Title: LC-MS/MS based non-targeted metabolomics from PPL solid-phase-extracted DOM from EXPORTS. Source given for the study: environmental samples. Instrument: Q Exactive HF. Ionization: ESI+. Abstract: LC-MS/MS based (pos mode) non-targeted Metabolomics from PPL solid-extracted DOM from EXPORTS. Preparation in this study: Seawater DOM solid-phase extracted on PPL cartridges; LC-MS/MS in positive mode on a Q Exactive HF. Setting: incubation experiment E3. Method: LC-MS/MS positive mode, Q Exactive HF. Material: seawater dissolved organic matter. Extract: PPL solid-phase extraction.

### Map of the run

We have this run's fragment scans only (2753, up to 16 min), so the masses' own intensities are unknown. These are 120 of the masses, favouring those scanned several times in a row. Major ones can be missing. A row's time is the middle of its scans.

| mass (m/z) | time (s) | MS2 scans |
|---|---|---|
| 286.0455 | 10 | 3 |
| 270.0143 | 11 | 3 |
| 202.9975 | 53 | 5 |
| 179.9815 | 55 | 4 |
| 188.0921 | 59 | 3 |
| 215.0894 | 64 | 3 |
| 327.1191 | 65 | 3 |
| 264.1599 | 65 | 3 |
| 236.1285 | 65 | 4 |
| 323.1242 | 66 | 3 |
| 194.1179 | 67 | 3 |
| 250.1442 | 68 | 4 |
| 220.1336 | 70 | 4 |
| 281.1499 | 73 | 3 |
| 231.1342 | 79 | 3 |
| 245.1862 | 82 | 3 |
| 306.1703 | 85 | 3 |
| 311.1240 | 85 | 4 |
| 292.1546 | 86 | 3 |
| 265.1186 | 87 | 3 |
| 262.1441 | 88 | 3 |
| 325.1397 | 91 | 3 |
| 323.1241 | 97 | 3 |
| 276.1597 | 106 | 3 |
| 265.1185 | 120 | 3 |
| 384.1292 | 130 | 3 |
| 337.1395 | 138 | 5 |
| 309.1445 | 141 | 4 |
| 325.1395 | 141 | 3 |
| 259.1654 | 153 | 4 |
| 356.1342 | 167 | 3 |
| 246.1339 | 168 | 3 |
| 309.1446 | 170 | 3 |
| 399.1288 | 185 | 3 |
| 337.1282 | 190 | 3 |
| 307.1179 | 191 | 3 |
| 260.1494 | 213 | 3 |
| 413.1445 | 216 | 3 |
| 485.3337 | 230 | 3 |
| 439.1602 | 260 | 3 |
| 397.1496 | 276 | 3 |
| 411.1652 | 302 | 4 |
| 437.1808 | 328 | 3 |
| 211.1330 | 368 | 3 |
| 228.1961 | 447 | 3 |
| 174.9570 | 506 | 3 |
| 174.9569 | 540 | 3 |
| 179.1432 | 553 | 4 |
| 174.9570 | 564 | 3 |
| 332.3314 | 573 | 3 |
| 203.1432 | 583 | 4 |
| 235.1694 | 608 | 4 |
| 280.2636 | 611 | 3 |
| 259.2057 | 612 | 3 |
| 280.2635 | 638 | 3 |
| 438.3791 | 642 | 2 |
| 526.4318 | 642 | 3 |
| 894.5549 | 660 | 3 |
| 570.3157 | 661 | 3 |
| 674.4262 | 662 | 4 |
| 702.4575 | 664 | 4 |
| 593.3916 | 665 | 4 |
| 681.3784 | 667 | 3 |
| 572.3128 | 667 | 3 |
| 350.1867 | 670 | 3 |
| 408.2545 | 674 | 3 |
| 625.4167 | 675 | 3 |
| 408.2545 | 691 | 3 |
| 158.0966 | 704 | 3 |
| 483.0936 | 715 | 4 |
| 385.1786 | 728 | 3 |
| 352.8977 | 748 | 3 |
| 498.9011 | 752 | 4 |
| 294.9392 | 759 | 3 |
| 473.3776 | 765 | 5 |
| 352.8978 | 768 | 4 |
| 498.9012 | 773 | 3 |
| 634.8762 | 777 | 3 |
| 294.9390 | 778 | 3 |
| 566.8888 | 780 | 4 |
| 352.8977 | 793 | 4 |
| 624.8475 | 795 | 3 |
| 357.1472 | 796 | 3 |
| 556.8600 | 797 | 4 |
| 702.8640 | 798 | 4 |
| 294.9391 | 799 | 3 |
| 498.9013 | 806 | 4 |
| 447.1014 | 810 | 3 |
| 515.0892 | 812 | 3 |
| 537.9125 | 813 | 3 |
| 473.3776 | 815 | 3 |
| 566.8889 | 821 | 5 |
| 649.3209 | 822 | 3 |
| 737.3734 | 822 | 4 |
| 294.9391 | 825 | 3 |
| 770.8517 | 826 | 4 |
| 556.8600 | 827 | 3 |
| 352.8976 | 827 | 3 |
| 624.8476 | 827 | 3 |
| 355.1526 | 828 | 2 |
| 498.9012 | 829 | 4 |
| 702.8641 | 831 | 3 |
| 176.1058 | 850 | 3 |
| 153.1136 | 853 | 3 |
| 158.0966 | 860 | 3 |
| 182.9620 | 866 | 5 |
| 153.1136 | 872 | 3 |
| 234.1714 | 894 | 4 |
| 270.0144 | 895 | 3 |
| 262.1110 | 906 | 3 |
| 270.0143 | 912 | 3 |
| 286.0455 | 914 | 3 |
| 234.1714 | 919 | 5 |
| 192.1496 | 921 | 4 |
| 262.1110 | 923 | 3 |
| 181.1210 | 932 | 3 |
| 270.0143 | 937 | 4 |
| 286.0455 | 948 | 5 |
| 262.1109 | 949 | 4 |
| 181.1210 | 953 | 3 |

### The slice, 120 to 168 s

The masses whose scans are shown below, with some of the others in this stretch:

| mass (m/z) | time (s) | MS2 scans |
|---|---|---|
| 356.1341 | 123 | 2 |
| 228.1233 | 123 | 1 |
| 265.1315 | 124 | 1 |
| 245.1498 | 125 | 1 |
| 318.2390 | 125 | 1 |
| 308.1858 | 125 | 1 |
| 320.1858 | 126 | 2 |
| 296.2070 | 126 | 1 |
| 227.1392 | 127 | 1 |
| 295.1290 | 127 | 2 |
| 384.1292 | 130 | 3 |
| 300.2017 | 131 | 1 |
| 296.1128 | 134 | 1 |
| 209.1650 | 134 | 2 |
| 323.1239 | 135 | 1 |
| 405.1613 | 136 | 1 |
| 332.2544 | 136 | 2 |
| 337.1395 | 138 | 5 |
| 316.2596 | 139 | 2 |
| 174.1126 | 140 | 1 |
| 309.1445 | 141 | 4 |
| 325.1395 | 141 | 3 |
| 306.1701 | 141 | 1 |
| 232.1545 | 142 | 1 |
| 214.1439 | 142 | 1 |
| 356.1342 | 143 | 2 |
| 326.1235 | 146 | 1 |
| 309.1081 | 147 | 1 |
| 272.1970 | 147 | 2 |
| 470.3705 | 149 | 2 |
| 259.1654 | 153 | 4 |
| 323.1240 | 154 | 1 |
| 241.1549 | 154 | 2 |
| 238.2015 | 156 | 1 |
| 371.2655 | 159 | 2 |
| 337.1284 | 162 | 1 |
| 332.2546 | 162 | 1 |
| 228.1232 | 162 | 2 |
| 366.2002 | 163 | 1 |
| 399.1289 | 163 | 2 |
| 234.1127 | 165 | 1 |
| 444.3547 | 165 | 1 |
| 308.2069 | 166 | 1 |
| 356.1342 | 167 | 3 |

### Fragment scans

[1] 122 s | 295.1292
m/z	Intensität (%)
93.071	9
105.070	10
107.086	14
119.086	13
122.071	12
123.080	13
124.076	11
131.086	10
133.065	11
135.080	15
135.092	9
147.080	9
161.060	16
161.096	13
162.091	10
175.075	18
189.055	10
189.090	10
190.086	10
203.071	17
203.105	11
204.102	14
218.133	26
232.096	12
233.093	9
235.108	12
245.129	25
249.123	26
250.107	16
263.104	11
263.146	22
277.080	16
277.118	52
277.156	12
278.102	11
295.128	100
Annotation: Ion formula C14H19N2O5+; adduct and structure open. Estimated probability 0.97.
Possible structures for C14H18N2O5 [M+H]+ (probability):
  NC(=O)CCC(C(=O)O)N1C(=O)C2C3CCC(C3)C2C1=O 0.06
  NC(=O)C(CCC(=O)O)N1C(=O)C2C3CCC(C3)C2C1=O 0.04
  something else 0.90
Fragment ions:
  295.128: C14H19N2O5+ (precursor)
  263.104: C13H15N2O4+ (CH4O lost)
  250.107: C13H16NO4+ (CH3NO lost)
  249.123: C13H17N2O3+ (CH2O2 lost)
  235.108: C12H15N2O3+ (C2H4O2 lost)
  233.093: C12H13N2O3+ (C2H6O2 lost)
  204.102: C12H14NO2+ (C2H5NO3 lost)
  203.071: C12H11O3+ (C2H8N2O2 lost)
  189.055: C11H9O3+ (C3H10N2O2 lost)
  175.075: C11H11O2+ (C3H8N2O3 lost)
  162.091: C10H12NO+ (C4H7NO4 lost)
  161.096: C11H13O+ (C3H6N2O4 lost)
  161.060: C10H9O2+ (C4H10N2O3 lost)
  147.080: C10H11O+ (C4H8N2O4 lost)
  135.092: C8H11N2+ (C6H8O5 lost)
  135.080: C9H11O+ (C5H8N2O4 lost)
  133.065: C9H9O+ (C5H10N2O4 lost)
  131.086: C10H11+ (C4H8N2O5 lost)
  124.076: C7H10NO+ (C7H9NO4 lost)
  119.086: C9H11+ (C5H8N2O5 lost)
  107.086: C8H11+ (C6H8N2O5 lost)
  105.070: C8H9+ (C6H10N2O5 lost)
  93.071: C7H9+

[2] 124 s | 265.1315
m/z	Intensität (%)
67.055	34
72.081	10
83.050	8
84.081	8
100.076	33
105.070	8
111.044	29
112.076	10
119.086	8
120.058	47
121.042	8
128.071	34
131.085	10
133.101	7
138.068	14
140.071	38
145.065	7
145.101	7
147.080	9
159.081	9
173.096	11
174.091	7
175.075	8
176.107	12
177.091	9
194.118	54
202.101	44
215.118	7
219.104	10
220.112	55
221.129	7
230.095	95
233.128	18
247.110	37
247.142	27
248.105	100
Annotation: Ion formula probably C12H22KN2O2+. This ion alone may not settle the call. Estimated probability 0.86.
Fragment ions:
  248.105: C12H19KNO2+ (NH3 lost)
  230.095: C12H17KNO+ (H2O + NH3 lost)
  202.101: C11H17KN+ (CH5NO2 lost)
  194.118: C11H16NO2+
  176.107: C11H14NO+
  147.080: C10H11O+
  145.101: C11H13+
  145.065: C10H9O+
  140.071: C7H10NO2+ (C5H12KN lost)
  138.068: C6H13KN+ (C6H9NO2 lost)
  133.101: C10H13+
  131.085: C10H11+
  128.071: C6H10NO2+ (C6H12KN lost)
  121.042: C6H10K+ (C6H12N2O2 lost)
  120.058: C8H8O+•
  119.086: C9H11+
  112.076: C6H10NO+ (C6H12KNO lost)
  111.044: C6H7O2+ (C6H15KN2 lost)
  105.070: C8H9+
  100.076: C5H10NO+ (C7H12KNO lost)
  84.081: C5H10N+ (C7H12KNO2 lost)
  83.050: C5H7O+ (C7H15KN2O lost)
  72.081: C4H10N+ (C8H12KNO2 lost)
  67.055: C5H7+ (C7H15KN2O2 lost)

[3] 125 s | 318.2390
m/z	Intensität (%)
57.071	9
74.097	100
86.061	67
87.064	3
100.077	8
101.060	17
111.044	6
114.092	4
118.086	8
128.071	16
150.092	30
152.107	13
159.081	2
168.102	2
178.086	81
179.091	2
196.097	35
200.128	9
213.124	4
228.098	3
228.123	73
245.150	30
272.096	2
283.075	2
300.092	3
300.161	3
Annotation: Ion formula probably C15H32N3O4+. Estimated probability 0.54.
Fragment ions:
  245.150: C11H21N2O4+ (C4H11N lost)
  200.128: C10H18NO3+ (C5H14N2O lost)
  152.107: C9H14NO+
  150.092: C9H12NO+
  128.071: C6H10NO2+ (C9H22N2O2 lost)
  118.086: C5H12NO2+
  111.044: C6H7O2+
  101.060: C5H9O2+
  100.077: C5H10NO+
  86.061: C4H8NO+
  74.097: C4H12N+
  57.071: C4H9+

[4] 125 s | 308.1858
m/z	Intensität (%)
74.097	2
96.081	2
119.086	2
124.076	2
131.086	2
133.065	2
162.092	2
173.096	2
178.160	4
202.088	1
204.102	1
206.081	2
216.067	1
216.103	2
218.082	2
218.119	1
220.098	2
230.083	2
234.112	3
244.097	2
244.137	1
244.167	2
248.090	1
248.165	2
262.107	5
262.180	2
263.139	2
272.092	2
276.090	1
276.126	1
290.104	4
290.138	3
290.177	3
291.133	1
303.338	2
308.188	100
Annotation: Ion formula C17H26NO4+; adduct and structure open.

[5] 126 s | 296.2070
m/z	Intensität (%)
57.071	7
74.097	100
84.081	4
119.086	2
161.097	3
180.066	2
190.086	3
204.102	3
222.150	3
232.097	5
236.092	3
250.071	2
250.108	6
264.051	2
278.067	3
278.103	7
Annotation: Tentative formulas, best first: C13H30NO6+ 0.51. Small ions: 74.097 C4H12N+.

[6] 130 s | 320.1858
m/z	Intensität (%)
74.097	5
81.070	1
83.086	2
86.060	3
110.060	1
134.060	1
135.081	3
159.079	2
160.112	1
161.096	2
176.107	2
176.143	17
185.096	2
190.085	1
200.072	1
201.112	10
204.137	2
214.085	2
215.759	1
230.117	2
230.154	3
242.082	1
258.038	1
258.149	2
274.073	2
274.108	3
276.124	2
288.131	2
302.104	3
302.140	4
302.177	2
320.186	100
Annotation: Likely formula C18H25NO4 ([M+H]+, ion C18H26NO4+). Estimated probability 0.72.
Fragment ions:
  320.186: C18H26NO4+ (precursor)
  302.177: C18H24NO3+ (H2O lost)
  276.124: C15H18NO4+ (C3H8 lost)
  230.154: C15H20NO+ (C3H6O3 lost)
  201.112: C10H17O4+ (C8H9N lost)
  185.096: C13H13O+ (C5H13NO3 lost)
  176.143: C12H18N+ (C6H8O4 lost)
  176.107: C11H14NO+ (C7H12O3 lost)
  160.112: C11H14N+ (C7H12O4 lost)
  135.081: C9H11O+ (C9H15NO3 lost)
  134.060: C8H8NO+ (C10H18O3 lost)
  110.060: C6H8NO+
  86.060: C4H8NO+
  83.086: C6H11+
  81.070: C6H9+
  74.097: C4H12N+

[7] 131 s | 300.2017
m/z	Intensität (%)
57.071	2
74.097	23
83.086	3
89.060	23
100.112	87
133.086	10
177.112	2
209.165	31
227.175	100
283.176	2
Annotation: Ion formula C12H30NO7+; adduct and structure open. Estimated probability 1.00.
Fragment ions:
  133.086: C6H13O3+
  89.060: C4H9O2+

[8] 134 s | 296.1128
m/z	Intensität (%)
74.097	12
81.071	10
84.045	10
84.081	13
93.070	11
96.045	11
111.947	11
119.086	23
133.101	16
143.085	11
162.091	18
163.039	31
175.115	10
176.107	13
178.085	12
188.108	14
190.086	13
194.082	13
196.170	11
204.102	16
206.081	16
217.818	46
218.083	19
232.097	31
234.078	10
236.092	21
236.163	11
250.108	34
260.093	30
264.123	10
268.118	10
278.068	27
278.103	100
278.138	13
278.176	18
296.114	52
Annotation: Likely formula C14H17NO6 ([M+H]+, ion C14H18NO6+). Estimated probability 0.71.
Possible structures for C14H17NO6 [M+H]+ (probability):
  O=C(O)CCC(C(=O)O)N1C(=O)C2C3CCC(C3)C2C1=O 0.26
  CCC=C1C=CC(=O)C(O)C12C(=O)N(C=O)C(C)(O)C2O 0.16
  O=C(O)CCCC(C(=O)O)N1C(=O)C2CC=CCC2C1=O 0.08
  something else 0.50
Fragment ions:
  296.114: C14H18NO6+ (precursor)
  278.103: C14H16NO5+ (H2O lost)
  260.093: C14H14NO4+ (2 H2O lost)
  250.108: C13H16NO4+ (CH2O2 lost)
  236.092: C12H14NO4+ (C2H4O2 lost)
  232.097: C13H14NO3+ (CH2O2 + H2O lost)
  218.083: C12H12NO3+ (C2H6O3 lost)
  206.081: C11H12NO3+ (C3H6O3 lost)
  204.102: C12H14NO2+ (C2H4O4 lost)
  194.082: C10H12NO3+ (C4H6O3 lost)
  188.108: C12H14NO+ (C2H4O5 lost)
  176.107: C11H14NO+ (C3H4O5 lost)
  163.039: C9H7O3+ (C5H11NO3 lost)
  162.091: C10H12NO+ (C4H6O5 lost)
  133.101: C10H13+ (C4H5NO6 lost)
  119.086: C9H11+ (C5H7NO6 lost)
  96.045: C5H6NO+
  93.070: C7H9+
  84.081: C5H10N+
  84.045: C4H6NO+
  81.071: C6H9+
  74.097: C4H12N+

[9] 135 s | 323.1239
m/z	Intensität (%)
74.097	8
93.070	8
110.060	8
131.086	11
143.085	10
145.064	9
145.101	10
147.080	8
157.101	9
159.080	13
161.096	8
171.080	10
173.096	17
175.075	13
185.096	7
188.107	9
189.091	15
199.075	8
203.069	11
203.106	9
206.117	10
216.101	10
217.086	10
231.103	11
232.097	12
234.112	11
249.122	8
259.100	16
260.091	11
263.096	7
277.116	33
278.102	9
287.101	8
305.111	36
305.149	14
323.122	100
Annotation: Small ions: 131.086 C10H11+, 93.070 C7H9+, 74.097 C4H12N+.

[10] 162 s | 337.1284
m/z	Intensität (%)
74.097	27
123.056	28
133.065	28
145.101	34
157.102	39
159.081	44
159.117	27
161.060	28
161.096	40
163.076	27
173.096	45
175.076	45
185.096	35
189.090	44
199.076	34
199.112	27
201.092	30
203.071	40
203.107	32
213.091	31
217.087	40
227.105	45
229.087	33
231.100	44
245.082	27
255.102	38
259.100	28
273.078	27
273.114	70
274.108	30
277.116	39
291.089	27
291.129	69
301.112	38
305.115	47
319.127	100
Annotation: Neutral losses: CH2O2 + H2O to 273.114, C6H10O5 to 175.076, C6H8O6 to 161.096. Small ions: 161.096 C11H13O+, 159.081 C11H11O+, 157.102 C12H13+, 145.101 C11H13+, 123.056 C6H7N2O+, 74.097 C4H12N+.

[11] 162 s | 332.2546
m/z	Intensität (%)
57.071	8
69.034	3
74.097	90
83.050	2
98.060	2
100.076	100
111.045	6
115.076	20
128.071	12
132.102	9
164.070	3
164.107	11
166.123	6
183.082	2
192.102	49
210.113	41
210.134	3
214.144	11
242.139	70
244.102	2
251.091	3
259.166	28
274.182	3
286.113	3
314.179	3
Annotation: Tentative formulas, best first: C16H34N3O4+ 0.28. Small ions: 132.102 C6H14NO2+, 128.071 C6H10NO2+, 115.076 C6H11O2+, 111.045 C6H7O2+, 100.076 C5H10NO+, 74.097 C4H12N+.

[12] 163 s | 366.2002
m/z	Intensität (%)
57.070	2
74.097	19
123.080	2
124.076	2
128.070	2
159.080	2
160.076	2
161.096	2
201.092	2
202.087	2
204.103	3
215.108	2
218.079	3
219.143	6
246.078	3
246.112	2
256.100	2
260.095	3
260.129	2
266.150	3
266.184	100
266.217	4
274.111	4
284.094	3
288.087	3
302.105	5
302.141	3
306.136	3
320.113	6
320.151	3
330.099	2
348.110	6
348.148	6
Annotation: Likely formula C16H29N3O5 ([M+Na]+, ion C16H29N3NaO5+). Estimated probability 0.76.
Fragment ions:
  266.184: C12H25N3NaO2+ (C4H4O3 lost)
  74.097: C4H12N+

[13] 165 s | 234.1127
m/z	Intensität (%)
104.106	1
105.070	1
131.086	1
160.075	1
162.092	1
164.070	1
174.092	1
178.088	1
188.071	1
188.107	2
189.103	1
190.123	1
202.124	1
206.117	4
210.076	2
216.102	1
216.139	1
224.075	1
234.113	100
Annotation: Ion formula C13H16NO3+; adduct and structure open.

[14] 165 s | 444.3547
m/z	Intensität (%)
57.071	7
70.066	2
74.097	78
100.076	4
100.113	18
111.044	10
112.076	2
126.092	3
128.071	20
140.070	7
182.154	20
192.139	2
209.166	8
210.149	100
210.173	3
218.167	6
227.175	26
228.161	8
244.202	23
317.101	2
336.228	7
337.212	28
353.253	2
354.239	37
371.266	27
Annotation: Small ions: 111.044 C6H7O2+, 100.113 C6H14N+, 74.097 C4H12N+.

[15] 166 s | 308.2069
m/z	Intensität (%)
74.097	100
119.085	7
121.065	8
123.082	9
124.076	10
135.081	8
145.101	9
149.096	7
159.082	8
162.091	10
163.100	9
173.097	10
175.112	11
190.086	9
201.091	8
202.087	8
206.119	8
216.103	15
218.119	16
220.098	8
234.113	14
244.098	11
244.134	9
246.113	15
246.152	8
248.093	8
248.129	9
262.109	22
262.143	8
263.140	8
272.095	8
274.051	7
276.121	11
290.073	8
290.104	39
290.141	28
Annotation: Ion formula probably C14H30NO6+. This spectrum alone may not be enough to confirm it.

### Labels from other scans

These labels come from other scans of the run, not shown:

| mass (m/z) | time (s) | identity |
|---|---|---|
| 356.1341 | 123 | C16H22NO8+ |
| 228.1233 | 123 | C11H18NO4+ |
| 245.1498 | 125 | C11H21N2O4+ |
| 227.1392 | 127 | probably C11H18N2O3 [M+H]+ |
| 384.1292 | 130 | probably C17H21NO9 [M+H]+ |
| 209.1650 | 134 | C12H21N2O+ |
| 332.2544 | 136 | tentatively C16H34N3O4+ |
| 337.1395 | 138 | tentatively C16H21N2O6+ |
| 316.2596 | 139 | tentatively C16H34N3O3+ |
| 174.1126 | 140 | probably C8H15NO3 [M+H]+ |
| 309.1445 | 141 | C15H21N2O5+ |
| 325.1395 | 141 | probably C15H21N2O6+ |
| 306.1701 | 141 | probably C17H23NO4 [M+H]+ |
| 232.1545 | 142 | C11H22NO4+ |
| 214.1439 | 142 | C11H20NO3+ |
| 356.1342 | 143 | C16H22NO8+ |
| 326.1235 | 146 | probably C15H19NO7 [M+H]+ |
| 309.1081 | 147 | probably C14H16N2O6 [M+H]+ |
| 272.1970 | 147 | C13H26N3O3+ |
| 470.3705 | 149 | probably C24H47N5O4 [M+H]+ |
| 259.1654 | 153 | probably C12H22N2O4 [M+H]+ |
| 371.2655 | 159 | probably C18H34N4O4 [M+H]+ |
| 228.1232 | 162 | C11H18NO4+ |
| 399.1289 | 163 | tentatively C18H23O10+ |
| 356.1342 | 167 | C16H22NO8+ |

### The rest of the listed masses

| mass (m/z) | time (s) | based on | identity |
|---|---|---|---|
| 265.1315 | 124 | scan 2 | tentatively C12H22KN2O2+ |
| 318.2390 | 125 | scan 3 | tentatively C15H32N3O4+ |
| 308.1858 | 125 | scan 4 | probably C17H26NO4+ |
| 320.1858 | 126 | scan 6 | probably C18H25NO4 [M+H]+ |
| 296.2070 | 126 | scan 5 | unlabelled |
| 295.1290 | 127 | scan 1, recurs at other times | C14H19N2O5+ (perhaps background, or a peak's tail) |
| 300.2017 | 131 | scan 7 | C12H30NO7+ |
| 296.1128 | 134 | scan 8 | probably C14H17NO6 [M+H]+ |
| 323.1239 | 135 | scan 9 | unlabelled |
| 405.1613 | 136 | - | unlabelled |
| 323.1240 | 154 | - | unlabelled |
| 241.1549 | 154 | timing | probably [M+H-H2O]+ of the molecule that gives 259.1654 (C12H22N2O4) |
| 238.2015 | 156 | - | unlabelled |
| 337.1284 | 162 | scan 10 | unlabelled |
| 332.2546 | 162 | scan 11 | unlabelled |
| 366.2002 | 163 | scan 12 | probably C16H29N3O5 [M+Na]+ |
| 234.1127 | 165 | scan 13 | probably C13H16NO3+ |
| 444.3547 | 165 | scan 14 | unlabelled |
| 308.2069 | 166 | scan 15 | tentatively C14H30NO6+ |

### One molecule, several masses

- At 153 s, 2 masses probably come from one molecule, C12H22N2O4: 259.1654 [M+H]+ and 241.1549 [M+H-H2O]+.